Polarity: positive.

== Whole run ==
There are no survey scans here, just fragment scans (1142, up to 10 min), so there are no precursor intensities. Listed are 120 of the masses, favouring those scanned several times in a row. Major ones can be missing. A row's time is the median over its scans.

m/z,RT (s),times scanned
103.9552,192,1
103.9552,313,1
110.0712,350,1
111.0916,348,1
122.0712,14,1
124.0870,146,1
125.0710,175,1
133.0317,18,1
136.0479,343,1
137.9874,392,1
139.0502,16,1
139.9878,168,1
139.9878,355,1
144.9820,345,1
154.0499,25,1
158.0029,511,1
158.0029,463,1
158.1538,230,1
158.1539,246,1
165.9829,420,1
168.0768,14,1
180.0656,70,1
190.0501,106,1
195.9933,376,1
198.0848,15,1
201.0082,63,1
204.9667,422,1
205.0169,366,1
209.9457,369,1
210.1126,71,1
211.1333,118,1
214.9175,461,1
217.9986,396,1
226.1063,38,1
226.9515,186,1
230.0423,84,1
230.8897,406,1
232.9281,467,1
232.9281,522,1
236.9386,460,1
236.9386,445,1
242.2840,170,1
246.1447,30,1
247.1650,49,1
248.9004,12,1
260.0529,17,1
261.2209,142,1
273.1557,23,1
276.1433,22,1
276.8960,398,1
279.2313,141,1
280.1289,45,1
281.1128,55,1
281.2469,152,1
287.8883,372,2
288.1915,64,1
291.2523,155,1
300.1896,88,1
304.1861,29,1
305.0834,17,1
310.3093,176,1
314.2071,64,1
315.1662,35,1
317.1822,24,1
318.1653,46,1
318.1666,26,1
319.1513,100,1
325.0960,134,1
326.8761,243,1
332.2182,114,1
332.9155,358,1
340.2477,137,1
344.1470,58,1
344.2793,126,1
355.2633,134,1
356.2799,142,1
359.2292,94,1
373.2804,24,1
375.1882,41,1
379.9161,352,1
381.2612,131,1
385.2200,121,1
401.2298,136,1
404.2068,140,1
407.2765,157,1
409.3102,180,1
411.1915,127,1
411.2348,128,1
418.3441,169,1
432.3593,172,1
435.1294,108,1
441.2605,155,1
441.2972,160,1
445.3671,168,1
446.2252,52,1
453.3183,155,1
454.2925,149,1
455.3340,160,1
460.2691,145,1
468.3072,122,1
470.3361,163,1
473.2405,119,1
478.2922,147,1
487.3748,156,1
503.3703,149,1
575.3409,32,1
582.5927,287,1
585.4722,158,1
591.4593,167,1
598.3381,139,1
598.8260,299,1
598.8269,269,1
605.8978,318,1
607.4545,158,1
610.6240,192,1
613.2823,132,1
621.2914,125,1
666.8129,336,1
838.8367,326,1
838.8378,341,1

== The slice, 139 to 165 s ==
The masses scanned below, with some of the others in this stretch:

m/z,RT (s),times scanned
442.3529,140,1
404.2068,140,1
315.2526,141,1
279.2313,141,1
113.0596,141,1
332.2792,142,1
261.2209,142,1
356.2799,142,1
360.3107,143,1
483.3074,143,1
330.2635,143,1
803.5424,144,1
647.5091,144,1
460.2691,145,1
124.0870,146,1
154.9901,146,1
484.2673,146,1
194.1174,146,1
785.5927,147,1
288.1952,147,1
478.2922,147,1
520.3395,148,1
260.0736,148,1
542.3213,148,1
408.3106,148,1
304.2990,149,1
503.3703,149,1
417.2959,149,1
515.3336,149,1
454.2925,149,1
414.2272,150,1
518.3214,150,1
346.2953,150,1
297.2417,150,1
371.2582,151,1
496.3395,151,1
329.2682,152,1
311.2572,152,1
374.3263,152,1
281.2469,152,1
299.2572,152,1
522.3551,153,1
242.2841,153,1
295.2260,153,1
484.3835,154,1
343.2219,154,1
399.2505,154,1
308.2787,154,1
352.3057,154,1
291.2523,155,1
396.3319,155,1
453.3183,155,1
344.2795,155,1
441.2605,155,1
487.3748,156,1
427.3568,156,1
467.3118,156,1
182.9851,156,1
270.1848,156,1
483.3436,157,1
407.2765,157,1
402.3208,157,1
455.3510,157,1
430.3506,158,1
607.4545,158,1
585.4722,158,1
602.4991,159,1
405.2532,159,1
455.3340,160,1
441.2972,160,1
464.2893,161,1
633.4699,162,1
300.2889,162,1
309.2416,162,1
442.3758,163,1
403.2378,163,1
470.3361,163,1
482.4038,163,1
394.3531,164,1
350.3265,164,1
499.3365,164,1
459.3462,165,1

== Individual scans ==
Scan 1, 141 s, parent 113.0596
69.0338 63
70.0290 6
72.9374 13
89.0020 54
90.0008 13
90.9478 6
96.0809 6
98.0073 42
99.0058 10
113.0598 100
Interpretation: Composition C6H9O2+; not identified further. May be an in-source fragment.

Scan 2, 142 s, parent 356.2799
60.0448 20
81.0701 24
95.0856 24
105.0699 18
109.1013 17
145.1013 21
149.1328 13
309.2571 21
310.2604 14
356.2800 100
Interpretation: Tentative composition C20H38NO4+. This ion alone may not settle the call. Confidence 0.86.
Assigned peaks: 60.0448 C2H6NO+; 81.0701 C6H9+; 95.0856 C7H11+; 105.0699 C8H9+; 109.1013 C8H13+; 145.1013 C11H13+; 149.1328 C11H17+; 356.2800 C20H38NO4+ (precursor)

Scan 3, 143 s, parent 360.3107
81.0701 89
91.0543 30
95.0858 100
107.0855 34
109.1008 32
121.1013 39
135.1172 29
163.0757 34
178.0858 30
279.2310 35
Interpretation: Tentative composition C20H42NO4+. Confidence 0.70.
Assigned peaks: 81.0701 C6H9+; 91.0543 C7H7+; 95.0858 C7H11+; 107.0855 C8H11+; 109.1008 C8H13+; 121.1013 C9H13+; 135.1172 C10H15+; 279.2310 C18H31O2+

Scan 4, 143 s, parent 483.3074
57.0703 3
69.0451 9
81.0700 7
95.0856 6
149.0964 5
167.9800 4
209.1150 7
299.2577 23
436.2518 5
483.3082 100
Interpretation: Small ions: 149.0964 C10H13O+, 95.0856 C7H11+, 81.0700 C6H9+, 69.0451 C3H5N2+, 57.0703 C4H9+. No confident formula. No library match.

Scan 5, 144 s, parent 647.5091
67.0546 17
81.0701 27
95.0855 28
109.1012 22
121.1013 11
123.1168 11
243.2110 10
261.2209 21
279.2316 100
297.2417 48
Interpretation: Formula candidates: C36H71O9+ 0.83. If right, neutral C36H70O9, [M+H]+. Assuming C36H71O9+: fragments: 297.2417 C18H33O3+, 279.2316 C18H31O2+, 261.2209 C18H29O+, 243.2110 C18H27+, 123.1168 C9H15+, 121.1013 C9H13+, 109.1012 C8H13+, 95.0855 C7H11+, 81.0701 C6H9+, 67.0546 C5H7+. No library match.

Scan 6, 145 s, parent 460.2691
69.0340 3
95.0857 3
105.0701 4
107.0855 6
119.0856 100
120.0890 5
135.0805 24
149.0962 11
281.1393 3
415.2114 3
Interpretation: Formula candidates: C26H38NO6+ 0.79. Assuming C26H38NO6+: assigned product ions: 149.0962 C10H13O+, 135.0805 C9H11O+, 119.0856 C9H11+, 107.0855 C8H11+, 105.0701 C8H9+. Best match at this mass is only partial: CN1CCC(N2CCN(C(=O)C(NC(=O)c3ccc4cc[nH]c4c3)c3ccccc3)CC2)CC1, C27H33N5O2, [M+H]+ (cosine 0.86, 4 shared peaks).

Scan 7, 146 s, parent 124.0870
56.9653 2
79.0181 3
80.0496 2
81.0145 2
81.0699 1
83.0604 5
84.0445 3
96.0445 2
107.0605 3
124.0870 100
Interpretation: Composition C6H10N3+; not identified further.

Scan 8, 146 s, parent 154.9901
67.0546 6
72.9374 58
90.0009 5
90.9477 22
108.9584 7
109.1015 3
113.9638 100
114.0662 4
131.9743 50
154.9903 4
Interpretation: Reads as inorganic or metal-containing ion. Confidence 0.80.

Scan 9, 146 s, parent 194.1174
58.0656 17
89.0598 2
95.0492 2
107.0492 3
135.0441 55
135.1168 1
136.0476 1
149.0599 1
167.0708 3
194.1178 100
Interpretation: [M]+ of C11H16NO2; best candidate, uncertain: (4-carboxyphenyl)methyl-trimethylazanium, C[N+](C)(C)Cc1ccc(C(=O)O)cc1. Confidence 0.57.
Assigned peaks: 58.0656 C3H8N+; 95.0492 C6H7O+ (C5H9NO lost); 107.0492 C7H7O+ (C4H9NO lost); 135.0441 C8H7O2+ (C3H9N lost); 194.1178 C11H16NO2+ (precursor)
Structure candidates for C11H16NO2 [M]+, most likely first: 0.57 (4-carboxyphenyl)methyl-trimethylazanium, C[N+](C)(C)Cc1ccc(C(=O)O)cc1; 0.06 (3-carboxyphenyl)methyl-trimethylazanium, C[N+](C)(C)Cc1cccc(C(=O)O)c1; 0.37 none of these

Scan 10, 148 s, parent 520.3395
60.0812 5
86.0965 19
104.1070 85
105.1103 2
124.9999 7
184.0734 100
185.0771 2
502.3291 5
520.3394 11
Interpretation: [M+H]+ of LPC 18:2, C26H50NO7P (rule-based lipid annotation).
Assigned peaks: 60.0812 C3H10N+; 86.0965 C5H12N+; 104.1070 C5H14NO+; 124.9999 C2H6O4P+; 184.0734 C5H15NO4P+; 502.3291 C26H49NO6P+ (H2O lost); 520.3394 C26H51NO7P+ (precursor)

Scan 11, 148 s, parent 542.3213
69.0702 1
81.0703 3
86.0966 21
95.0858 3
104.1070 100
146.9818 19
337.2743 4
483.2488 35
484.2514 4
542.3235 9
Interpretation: Elutes with scan 10, and the two masses fit one molecule, C26H50NO7P, as [M+H]+ there and [M+Na]+ here. The ion is then C26H50NNaO7P+.
Assigned peaks: 86.0966 C5H12N+; 104.1070 C5H14NO+; 146.9818 C2H5NaO4P+; 483.2488 C23H41NaO7P+ (C3H9N lost); 542.3235 C26H50NNaO7P+ (precursor)

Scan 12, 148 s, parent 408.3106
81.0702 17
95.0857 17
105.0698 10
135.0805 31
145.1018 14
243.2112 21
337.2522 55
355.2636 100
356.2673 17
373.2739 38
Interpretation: [M+NH4]+ of C24H38O4; a weak lead is 7alpha-hydroxy-3-oxo-5beta-cholan-24-oate, CC(CCC(=O)O)C1CCC2C3C(O)CC4CC(=O)CCC4(C)C3CCC12C or something close to it. Confidence 0.65. Likely class: Steroids and steroid derivatives.
Assigned peaks: 81.0702 C6H9+; 95.0857 C7H11+; 105.0698 C8H9+; 135.0805 C9H11O+; 145.1018 C11H13+; 243.2112 C18H27+; 337.2522 C24H33O+; 355.2636 C24H35O2+ (2 H2O + NH3 lost); 373.2739 C24H37O3+ (H2O + NH3 lost)

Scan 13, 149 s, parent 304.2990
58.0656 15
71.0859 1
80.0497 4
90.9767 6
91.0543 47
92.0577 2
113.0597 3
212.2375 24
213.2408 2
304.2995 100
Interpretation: Benzododecinium, CCCCCCCCCCCC[N+](C)(C)Cc1ccccc1 or a close isomer (C21H38N, [M]+). Confidence 0.95. Likely class: Benzene and substituted derivatives.
Assigned peaks: 58.0656 C3H8N+; 80.0497 C5H6N+; 91.0543 C7H7+; 212.2375 C14H30N+ (C7H8 lost); 304.2995 C21H38N+ (precursor)

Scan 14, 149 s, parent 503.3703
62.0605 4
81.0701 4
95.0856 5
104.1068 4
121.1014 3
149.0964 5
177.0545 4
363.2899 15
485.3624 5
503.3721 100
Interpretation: Small ions: 149.0964 C10H13O+, 121.1014 C9H13+, 104.1068 C5H14NO+, 95.0856 C7H11+, 81.0701 C6H9+, 62.0605 C2H8NO+. Formula candidates: C26H51N2O7+ 0.17. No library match.

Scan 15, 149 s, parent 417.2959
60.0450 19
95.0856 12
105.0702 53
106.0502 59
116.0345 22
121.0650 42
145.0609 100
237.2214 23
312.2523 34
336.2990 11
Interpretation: C21H41N2O6+; most likely C21H40N2O6 as [M+H]+. No structure assigned. Confidence 0.95. Likely class: Carboxylic acids and derivatives.
Assigned peaks: 60.0450 C2H6NO+; 95.0856 C7H11+; 105.0702 C8H9+; 106.0502 C3H8NO3+; 116.0345 C4H6NO3+; 121.0650 C8H9O+; 145.0609 C5H9N2O3+; 237.2214 C16H29O+; 312.2523 C18H34NO3+
Structure candidates for C21H40N2O6 [M+H]+, most likely first: 0.11 CCCCCCCCCCCCCC(O)CC(=O)NCC(=O)NC(CO)C(=O)O (in silico); 0.05 CC(C)CCCCCCCCCCC(O)CC(=O)NCC(=O)NC(CO)C(=O)O (in silico); 0.84 none of these

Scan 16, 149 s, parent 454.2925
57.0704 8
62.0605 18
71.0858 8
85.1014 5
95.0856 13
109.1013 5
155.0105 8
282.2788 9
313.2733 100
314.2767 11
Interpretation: lysophosphatidylethanolamine; LPE 16:0; C21H44NO7P; [M+H]+.
Assigned peaks: 57.0704 C4H9+; 62.0605 C2H8NO+; 71.0858 C5H11+; 85.1014 C6H13+; 95.0856 C7H11+; 109.1013 C8H13+; 155.0105 C3H8O5P+; 282.2788 C18H36NO+; 313.2733 C19H37O3+

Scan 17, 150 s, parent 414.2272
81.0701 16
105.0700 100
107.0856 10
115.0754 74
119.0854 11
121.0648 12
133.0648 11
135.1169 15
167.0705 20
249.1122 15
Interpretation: Tentative composition C24H32NO5+. Confidence 0.57.
Assigned peaks: 81.0701 C6H9+; 105.0700 C8H9+; 107.0856 C8H11+; 115.0754 C6H11O2+; 119.0854 C9H11+; 121.0648 C8H9O+; 133.0648 C9H9O+; 135.1169 C10H15+; 167.0705 C9H11O3+; 249.1122 C14H17O4+

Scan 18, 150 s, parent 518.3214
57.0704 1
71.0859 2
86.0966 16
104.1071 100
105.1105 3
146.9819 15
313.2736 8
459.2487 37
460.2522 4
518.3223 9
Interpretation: [M+Na]+ of LPC 16:0, C24H50NO7P; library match, given at the level the spectrum supports. Compound class: lysophosphatidylcholine.
Assigned peaks: 57.0704 C4H9+; 71.0859 C5H11+; 86.0966 C5H12N+; 104.1071 C5H14NO+; 146.9819 C2H5NaO4P+; 313.2736 C19H37O3+; 459.2487 C21H41NaO7P+ (C3H9N lost); 518.3223 C24H50NNaO7P+ (precursor)

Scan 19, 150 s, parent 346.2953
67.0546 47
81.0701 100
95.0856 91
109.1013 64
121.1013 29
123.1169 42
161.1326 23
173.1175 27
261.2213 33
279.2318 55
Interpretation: C19H40NO4+; most likely C19H36O4 as [M+NH4]+. No structure assigned. Confidence 0.94.
Assigned peaks: 67.0546 C5H7+; 81.0701 C6H9+; 95.0856 C7H11+; 109.1013 C8H13+; 121.1013 C9H13+; 123.1169 C9H15+; 161.1326 C12H17+; 173.1175 C9H17O3+; 261.2213 C18H29O+; 279.2318 C18H31O2+

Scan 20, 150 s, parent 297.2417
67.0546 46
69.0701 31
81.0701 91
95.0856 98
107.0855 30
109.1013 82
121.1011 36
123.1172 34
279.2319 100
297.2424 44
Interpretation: Composition C18H33O3+; not identified further. Confidence 1.00.
Assigned peaks: 67.0546 C5H7+; 69.0701 C5H9+; 81.0701 C6H9+; 95.0856 C7H11+; 107.0855 C8H11+; 109.1013 C8H13+; 121.1011 C9H13+; 123.1172 C9H15+; 279.2319 C18H31O2+ (H2O lost); 297.2424 C18H33O3+ (precursor)

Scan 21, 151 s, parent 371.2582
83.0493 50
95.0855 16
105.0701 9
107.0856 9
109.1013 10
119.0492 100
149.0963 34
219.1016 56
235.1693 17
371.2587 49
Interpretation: Composition C24H35O3+; not identified further. Confidence 1.00.
Assigned peaks: 83.0493 C5H7O+; 95.0855 C7H11+; 105.0701 C8H9+; 107.0856 C8H11+; 109.1013 C8H13+; 119.0492 C8H7O+; 149.0963 C10H13O+; 219.1016 C13H15O3+; 235.1693 C15H23O2+; 371.2587 C24H35O3+ (precursor)

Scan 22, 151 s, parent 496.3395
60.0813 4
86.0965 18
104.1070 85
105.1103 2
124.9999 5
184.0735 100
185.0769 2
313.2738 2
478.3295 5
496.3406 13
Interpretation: Comes out with scan 18, and the two masses fit one molecule, C24H50NO7P, as [M+Na]+ there and [M+H]+ here. Level 3: LPC 16:0 | C24H50NO7P | [M+H]+.
Assigned peaks: 60.0813 C3H10N+; 86.0965 C5H12N+; 104.1070 C5H14NO+; 124.9999 C2H6O4P+; 184.0735 C5H15NO4P+; 478.3295 C24H49NO6P+ (H2O lost); 496.3406 C24H51NO7P+ (precursor)

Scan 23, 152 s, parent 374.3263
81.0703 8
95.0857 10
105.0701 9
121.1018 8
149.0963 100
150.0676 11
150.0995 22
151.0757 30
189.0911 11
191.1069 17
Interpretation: Formula candidates: C21H44NO4+ 0.80. If right, neutral C21H40O4, [M+NH4]+. Assuming C21H44NO4+: assigned ions: 151.0757 C9H11O2+, 149.0963 C10H13O+, 121.1018 C9H13+, 105.0701 C8H9+, 95.0857 C7H11+, 81.0703 C6H9+. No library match.

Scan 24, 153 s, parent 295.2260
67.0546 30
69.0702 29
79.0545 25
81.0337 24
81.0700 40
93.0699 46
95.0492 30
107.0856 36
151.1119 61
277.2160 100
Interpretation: C18H31O3+; most likely C18H30O3 as [M+H]+. No structure assigned. Confidence 0.99. Likely class: Fatty Acyls.
Assigned peaks: 67.0546 C5H7+; 69.0702 C5H9+; 79.0545 C6H7+; 81.0337 C5H5O+; 81.0700 C6H9+; 93.0699 C7H9+; 95.0492 C6H7O+; 107.0856 C8H11+; 151.1119 C10H15O+; 277.2160 C18H29O2+ (H2O lost)

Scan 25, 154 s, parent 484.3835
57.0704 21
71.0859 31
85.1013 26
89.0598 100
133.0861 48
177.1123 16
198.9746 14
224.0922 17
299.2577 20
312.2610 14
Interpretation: [M+NH4]+ of C24H50O8; a weak lead is CCCCCCCCCCOCCOCCOCCOCCOCCOCCOCCO or something close to it. Confidence 0.63. Likely class: Organooxygen compounds.
Assigned peaks: 57.0704 C4H9+; 71.0859 C5H11+; 85.1013 C6H13+; 89.0598 C4H9O2+; 133.0861 C6H13O3+; 177.1123 C8H17O4+

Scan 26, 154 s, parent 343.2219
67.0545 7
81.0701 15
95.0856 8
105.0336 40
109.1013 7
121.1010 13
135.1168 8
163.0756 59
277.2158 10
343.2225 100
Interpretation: Small ions: 135.1168 C10H15+, 121.1010 C9H13+, 109.1013 C8H13+, 95.0856 C7H11+, 81.0701 C6H9+, 67.0545 C5H7+. Formula candidates: C17H31N2O5+ 0.27. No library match.

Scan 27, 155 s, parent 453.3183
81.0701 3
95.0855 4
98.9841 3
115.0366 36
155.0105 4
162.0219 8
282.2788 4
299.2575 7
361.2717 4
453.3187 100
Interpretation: Tentative composition C24H46NaO6+. Confidence 0.54.
Assigned peaks: 81.0701 C6H9+; 95.0855 C7H11+; 115.0366 C3H8NaO3+; 299.2575 C18H35O3+; 361.2717 C21H38NaO3+ (C3H8O3 lost); 453.3187 C24H46NaO6+ (precursor)

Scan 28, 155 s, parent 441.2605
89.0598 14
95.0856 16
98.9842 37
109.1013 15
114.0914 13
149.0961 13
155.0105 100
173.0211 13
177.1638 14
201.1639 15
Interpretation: Small ions: 149.0961 C10H13O+, 114.0914 C6H12NO+, 109.1013 C8H13+, 95.0856 C7H11+, 89.0598 C4H9O2+. No confident formula. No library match.

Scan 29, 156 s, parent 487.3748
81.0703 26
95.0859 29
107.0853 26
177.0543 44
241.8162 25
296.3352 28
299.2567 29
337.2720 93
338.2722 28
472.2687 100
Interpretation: Small ions: 107.0853 C8H11+, 95.0859 C7H11+, 81.0703 C6H9+. No confident formula. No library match.

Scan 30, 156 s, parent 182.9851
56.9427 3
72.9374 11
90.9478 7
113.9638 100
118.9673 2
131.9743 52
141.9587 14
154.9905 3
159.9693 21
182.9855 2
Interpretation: Reads as inorganic or metal-containing ion. Confidence 0.80.

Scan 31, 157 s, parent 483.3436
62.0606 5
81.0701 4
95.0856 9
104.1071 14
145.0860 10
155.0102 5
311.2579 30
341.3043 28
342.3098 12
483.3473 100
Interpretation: Small ions: 145.0860 C7H13O3+, 104.1071 C5H14NO+, 95.0856 C7H11+, 81.0701 C6H9+, 62.0606 C2H8NO+. No confident formula. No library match.

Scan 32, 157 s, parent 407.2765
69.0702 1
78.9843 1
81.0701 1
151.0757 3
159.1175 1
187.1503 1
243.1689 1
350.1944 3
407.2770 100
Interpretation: C22H40NaO5+; most likely C22H40O5 as [M+Na]+. No structure assigned. This ion alone may not settle the call. Confidence 0.70.
Assigned peaks: 69.0702 C5H9+; 81.0701 C6H9+; 151.0757 C9H11O2+; 159.1175 C12H15+; 407.2770 C22H40NaO5+ (precursor)

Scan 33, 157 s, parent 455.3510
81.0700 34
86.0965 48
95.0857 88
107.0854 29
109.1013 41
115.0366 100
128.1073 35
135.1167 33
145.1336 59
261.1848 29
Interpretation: Small ions: 145.1336 C7H17N2O+, 135.1167 C10H15+, 128.1073 C7H14NO+, 109.1013 C8H13+, 107.0854 C8H11+, 95.0857 C7H11+, 86.0965 C5H12N+, 81.0700 C6H9+. No confident formula. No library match.

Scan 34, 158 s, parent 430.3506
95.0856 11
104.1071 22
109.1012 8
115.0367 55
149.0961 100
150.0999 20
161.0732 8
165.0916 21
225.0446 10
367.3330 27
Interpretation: Tentative composition C22H49NNaO5+. This ion alone may not settle the call. Confidence 0.63.
Assigned peaks: 95.0856 C7H11+; 104.1071 C5H14NO+; 109.1012 C8H13+; 115.0367 C3H8NaO3+; 149.0961 C10H13O+

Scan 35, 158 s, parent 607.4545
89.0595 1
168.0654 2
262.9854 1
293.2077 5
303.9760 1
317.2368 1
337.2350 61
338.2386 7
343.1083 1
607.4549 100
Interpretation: Tentative composition C34H64NaO7+.
Assigned peaks: 293.2077 C16H30NaO3+; 337.2350 C18H34NaO4+; 607.4549 C34H64NaO7+ (precursor)

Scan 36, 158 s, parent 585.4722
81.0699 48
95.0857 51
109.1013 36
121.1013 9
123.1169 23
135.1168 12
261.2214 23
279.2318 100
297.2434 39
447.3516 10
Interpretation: Tentative composition C34H65O7+.
Assigned peaks: 81.0699 C6H9+; 95.0857 C7H11+; 109.1013 C8H13+; 121.1013 C9H13+; 123.1169 C9H15+; 135.1168 C10H15+; 261.2214 C18H29O+; 279.2318 C18H31O2+; 297.2434 C18H33O3+

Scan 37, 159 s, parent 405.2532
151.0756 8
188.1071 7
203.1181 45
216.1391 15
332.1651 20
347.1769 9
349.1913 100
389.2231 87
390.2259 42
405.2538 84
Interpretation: Tentative composition C26H33N2O2+. Confidence 0.74.
Assigned peaks: 151.0756 C9H11O2+; 188.1071 C12H14NO+; 203.1181 C12H15N2O+; 216.1391 C14H18NO+; 332.1651 C22H22NO2+ (C4H11N lost); 347.1769 C22H23N2O2+ (C4H10 lost); 349.1913 C22H25N2O2+ (C4H8 lost); 389.2231 C25H29N2O2+ (CH4 lost); 405.2538 C26H33N2O2+ (precursor)

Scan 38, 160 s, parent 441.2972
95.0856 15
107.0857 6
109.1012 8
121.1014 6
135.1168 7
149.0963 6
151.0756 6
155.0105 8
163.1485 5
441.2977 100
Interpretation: Tentative composition C26H42NaO4+. Confidence 0.76.
Assigned peaks: 95.0856 C7H11+; 107.0857 C8H11+; 109.1012 C8H13+; 121.1014 C9H13+; 135.1168 C10H15+; 149.0963 C10H13O+; 151.0756 C9H11O2+; 163.1485 C12H19+; 441.2977 C26H42NaO4+ (precursor)
Structure candidates for C26H42O4 [M+Na]+, most likely first: 0.17 Maxacalcitol, C=C1C(=CC=C2CCCC3(C)C2CCC3C(C)OCCC(C)(C)O)CC(O)CC1O; 0.06 CC(=O)OC1CCC2(C)C(CCC3C2CCC2(C)C(C(C)CCC(=O)O)CCC32)C1; 0.77 none of these

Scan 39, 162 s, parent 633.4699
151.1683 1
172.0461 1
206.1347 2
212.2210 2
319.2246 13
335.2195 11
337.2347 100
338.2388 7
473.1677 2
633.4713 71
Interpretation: Tentative composition C36H66NaO7+. Confidence 0.71.
Assigned peaks: 319.2246 C18H32NaO3+; 335.2195 C18H32NaO4+; 337.2347 C18H34NaO4+; 633.4713 C36H66NaO7+ (precursor)
Structure candidates for C36H66O7 [M+Na]+, most likely first: 0.06 CCCCCC=CCC(O)C(O)CCCCCCCC(=O)OC(CCCCCCCC(=O)O)C(O)CC=CCCCCC (in silico); 0.03 CCCCCC=CCC(O)C(O)CCCCCCCC(=O)OC(CC=CCCCCC)C(O)CCCCCCCC(=O)O (in silico); 0.03 CCCCCCC(O)CC=CCCCCCCC(O)C(=O)OC(CCCCCCC=CCC(O)CCCCCC)C(=O)O (in silico); 0.88 none of these

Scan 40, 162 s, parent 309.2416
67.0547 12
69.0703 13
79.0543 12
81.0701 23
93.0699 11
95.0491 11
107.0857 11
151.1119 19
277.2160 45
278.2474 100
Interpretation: Composition C19H33O3+; not identified further. Confidence 1.00. Likely class: Fatty Acyls.
Assigned peaks: 67.0547 C5H7+; 69.0703 C5H9+; 79.0543 C6H7+; 81.0701 C6H9+; 93.0699 C7H9+; 95.0491 C6H7O+; 107.0857 C8H11+; 151.1119 C10H15O+; 277.2160 C18H29O2+ (CH4O lost)

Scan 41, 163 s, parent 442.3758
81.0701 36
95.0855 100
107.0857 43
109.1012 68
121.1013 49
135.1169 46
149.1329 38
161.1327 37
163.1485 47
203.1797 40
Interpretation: Small ions: 163.1485 C12H19+, 161.1327 C12H17+, 149.1329 C11H17+, 135.1169 C10H15+, 121.1013 C9H13+, 109.1012 C8H13+, 107.0857 C8H11+, 95.0855 C7H11+, 81.0701 C6H9+. No confident formula. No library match.

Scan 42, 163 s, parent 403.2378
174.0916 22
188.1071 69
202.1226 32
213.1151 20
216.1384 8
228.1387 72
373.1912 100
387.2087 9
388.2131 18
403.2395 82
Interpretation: Tentative composition C26H31N2O2+. Confidence 0.88.
Assigned peaks: 174.0916 C11H12NO+; 188.1071 C12H14NO+; 202.1226 C13H16NO+; 213.1151 C14H15NO+•; 216.1384 C14H18NO+; 228.1387 C15H18NO+; 373.1912 C24H25N2O2+ (C2H6 lost); 387.2087 C25H27N2O2+ (CH4 lost); 388.2131 C25H28N2O2+•; 403.2395 C26H31N2O2+ (precursor)

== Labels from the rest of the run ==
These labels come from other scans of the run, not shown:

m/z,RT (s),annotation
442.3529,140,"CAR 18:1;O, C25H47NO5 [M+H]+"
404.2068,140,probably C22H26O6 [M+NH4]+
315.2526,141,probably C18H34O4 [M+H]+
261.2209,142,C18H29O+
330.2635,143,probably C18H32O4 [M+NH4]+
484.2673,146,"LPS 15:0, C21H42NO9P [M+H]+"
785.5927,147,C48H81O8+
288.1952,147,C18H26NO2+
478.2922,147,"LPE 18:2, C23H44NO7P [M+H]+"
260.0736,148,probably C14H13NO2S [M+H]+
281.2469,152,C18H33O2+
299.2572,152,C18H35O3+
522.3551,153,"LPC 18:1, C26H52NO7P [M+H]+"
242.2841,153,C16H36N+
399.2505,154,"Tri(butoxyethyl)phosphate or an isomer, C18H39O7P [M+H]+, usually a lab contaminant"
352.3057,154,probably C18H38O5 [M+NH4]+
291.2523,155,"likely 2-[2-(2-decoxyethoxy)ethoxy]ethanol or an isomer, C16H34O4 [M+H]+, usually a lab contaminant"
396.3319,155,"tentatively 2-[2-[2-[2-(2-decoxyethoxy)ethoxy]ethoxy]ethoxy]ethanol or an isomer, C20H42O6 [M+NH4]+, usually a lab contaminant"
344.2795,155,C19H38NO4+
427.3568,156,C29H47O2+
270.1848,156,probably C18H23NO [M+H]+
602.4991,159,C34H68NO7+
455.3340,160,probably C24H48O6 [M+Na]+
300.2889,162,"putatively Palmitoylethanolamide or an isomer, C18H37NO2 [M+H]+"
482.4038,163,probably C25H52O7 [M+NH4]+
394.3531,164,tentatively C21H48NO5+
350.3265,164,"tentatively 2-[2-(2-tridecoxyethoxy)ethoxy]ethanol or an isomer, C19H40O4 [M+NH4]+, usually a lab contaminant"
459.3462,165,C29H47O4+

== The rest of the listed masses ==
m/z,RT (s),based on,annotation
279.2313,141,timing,probably [M+H-2H2O]+ of the molecule that gives 315.2526 (C18H34O4)
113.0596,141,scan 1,probably C6H9O2+
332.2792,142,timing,probably [M+NH4]+ of the molecule that gives 315.2526 (C18H34O4)
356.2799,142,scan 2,tentatively C20H38NO4+
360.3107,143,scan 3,tentatively C20H42NO4+
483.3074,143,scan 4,unknown
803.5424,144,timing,probably [2M+Na]+ of the molecule that gives 408.3106 (tentatively 7alpha-hydroxy-3-oxo-5beta-cholan-24-oate or an isomer)
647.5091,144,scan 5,unknown
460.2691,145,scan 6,unknown
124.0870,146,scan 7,probably C6H10N3+
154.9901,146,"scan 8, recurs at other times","probably an inorganic or metal-containing ion (perhaps background, or a peak's tail)"
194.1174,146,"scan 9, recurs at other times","tentatively (4-carboxyphenyl)methyl-trimethylazanium, C11H16NO2 [M]+, usually a lab contaminant (perhaps background, or a peak's tail)"
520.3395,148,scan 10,"LPC 18:2, C26H50NO7P [M+H]+"
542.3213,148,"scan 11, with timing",probably [M+Na]+ of the molecule that gives 520.3395 (LPC 18:2)
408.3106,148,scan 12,"tentatively 7alpha-hydroxy-3-oxo-5beta-cholan-24-oate or an isomer, C24H38O4 [M+NH4]+"
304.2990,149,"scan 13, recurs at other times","Benzododecinium or an isomer, C21H38N [M]+, usually a lab contaminant (perhaps background, or a peak's tail)"
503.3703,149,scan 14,unknown
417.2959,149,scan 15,probably C21H40N2O6 [M+H]+
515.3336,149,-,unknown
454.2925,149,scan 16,"LPE 16:0, C21H44NO7P [M+H]+"
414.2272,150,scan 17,tentatively C24H32NO5+
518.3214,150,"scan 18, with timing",probably [M+Na]+ of the molecule that gives 496.3395 (LPC 16:0)
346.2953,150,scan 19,probably C19H36O4 [M+NH4]+
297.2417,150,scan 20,C18H33O3+
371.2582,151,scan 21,C24H35O3+
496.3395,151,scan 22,"LPC 16:0, C24H50NO7P [M+H]+"
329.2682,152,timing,probably [M+H]+ of the molecule that gives 346.2953 (C19H36O4)
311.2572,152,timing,probably [M+H-H2O]+ of the molecule that gives 346.2953 (C19H36O4)
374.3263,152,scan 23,unknown
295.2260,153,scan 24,probably C18H30O3 [M+H]+
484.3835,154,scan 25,"tentatively CCCCCCCCCCOCCOCCOCCOCCOCCOCCOCCO or an isomer, C24H50O8 [M+NH4]+, usually a lab contaminant"
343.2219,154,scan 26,unknown
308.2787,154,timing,"probably [M+NH4]+ of the molecule that gives 291.2523 (likely 2-[2-(2-decoxyethoxy)ethoxy]ethanol or an isomer), usually a lab contaminant"
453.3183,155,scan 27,tentatively C24H46NaO6+
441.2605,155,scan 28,unknown
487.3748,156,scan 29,unknown
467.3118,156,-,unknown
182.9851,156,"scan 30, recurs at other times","probably an inorganic or metal-containing ion (perhaps background, or a peak's tail)"
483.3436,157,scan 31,unknown
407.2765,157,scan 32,probably C22H40O5 [M+Na]+
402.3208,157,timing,probably [M+NH4]+ of the molecule that gives 407.2765 (C22H40O5)
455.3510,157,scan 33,unknown
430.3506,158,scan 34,tentatively C22H49NNaO5+
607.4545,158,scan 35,tentatively C34H64NaO7+
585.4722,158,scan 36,tentatively C34H65O7+
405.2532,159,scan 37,tentatively C26H33N2O2+
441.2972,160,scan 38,tentatively C26H42NaO4+
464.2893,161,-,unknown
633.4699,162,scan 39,tentatively C36H66NaO7+
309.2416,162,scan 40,C19H33O3+
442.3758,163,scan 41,unknown
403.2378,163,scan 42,tentatively C26H31N2O2+
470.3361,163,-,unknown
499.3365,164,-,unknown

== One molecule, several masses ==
- At 141 s, 3 masses probably come from one molecule, C18H34O4: 315.2526 [M+H]+, 332.2792 [M+NH4]+ and 279.2313 [M+H-2H2O]+.
- At 148 s, 2 masses probably come from one molecule, LPC 18:2 (C26H50NO7P): 520.3395 [M+H]+ and 542.3213 [M+Na]+.
- At 148 s, 2 masses probably come from one molecule, tentatively 7alpha-hydroxy-3-oxo-5beta-cholan-24-oate or an isomer (C24H38O4): 408.3106 [M+NH4]+ and 803.5424 [2M+Na]+.
- At 150 s, 3 masses probably come from one molecule, C19H36O4: 346.2953 [M+NH4]+, 329.2682 [M+H]+ and 311.2572 [M+H-H2O]+.
- At 151 s, 2 masses probably come from one molecule, LPC 16:0 (C24H50NO7P): 496.3395 [M+H]+ and 518.3214 [M+Na]+.
- At 155 s, 2 masses probably come from one molecule, likely 2-[2-(2-decoxyethoxy)ethoxy]ethanol or an isomer (C16H34O4), usually a lab contaminant: 291.2523 [M+H]+ and 308.2787 [M+NH4]+.
- At 157 s, 2 masses probably come from one molecule, C22H40O5: 407.2765 [M+Na]+ and 402.3208 [M+NH4]+.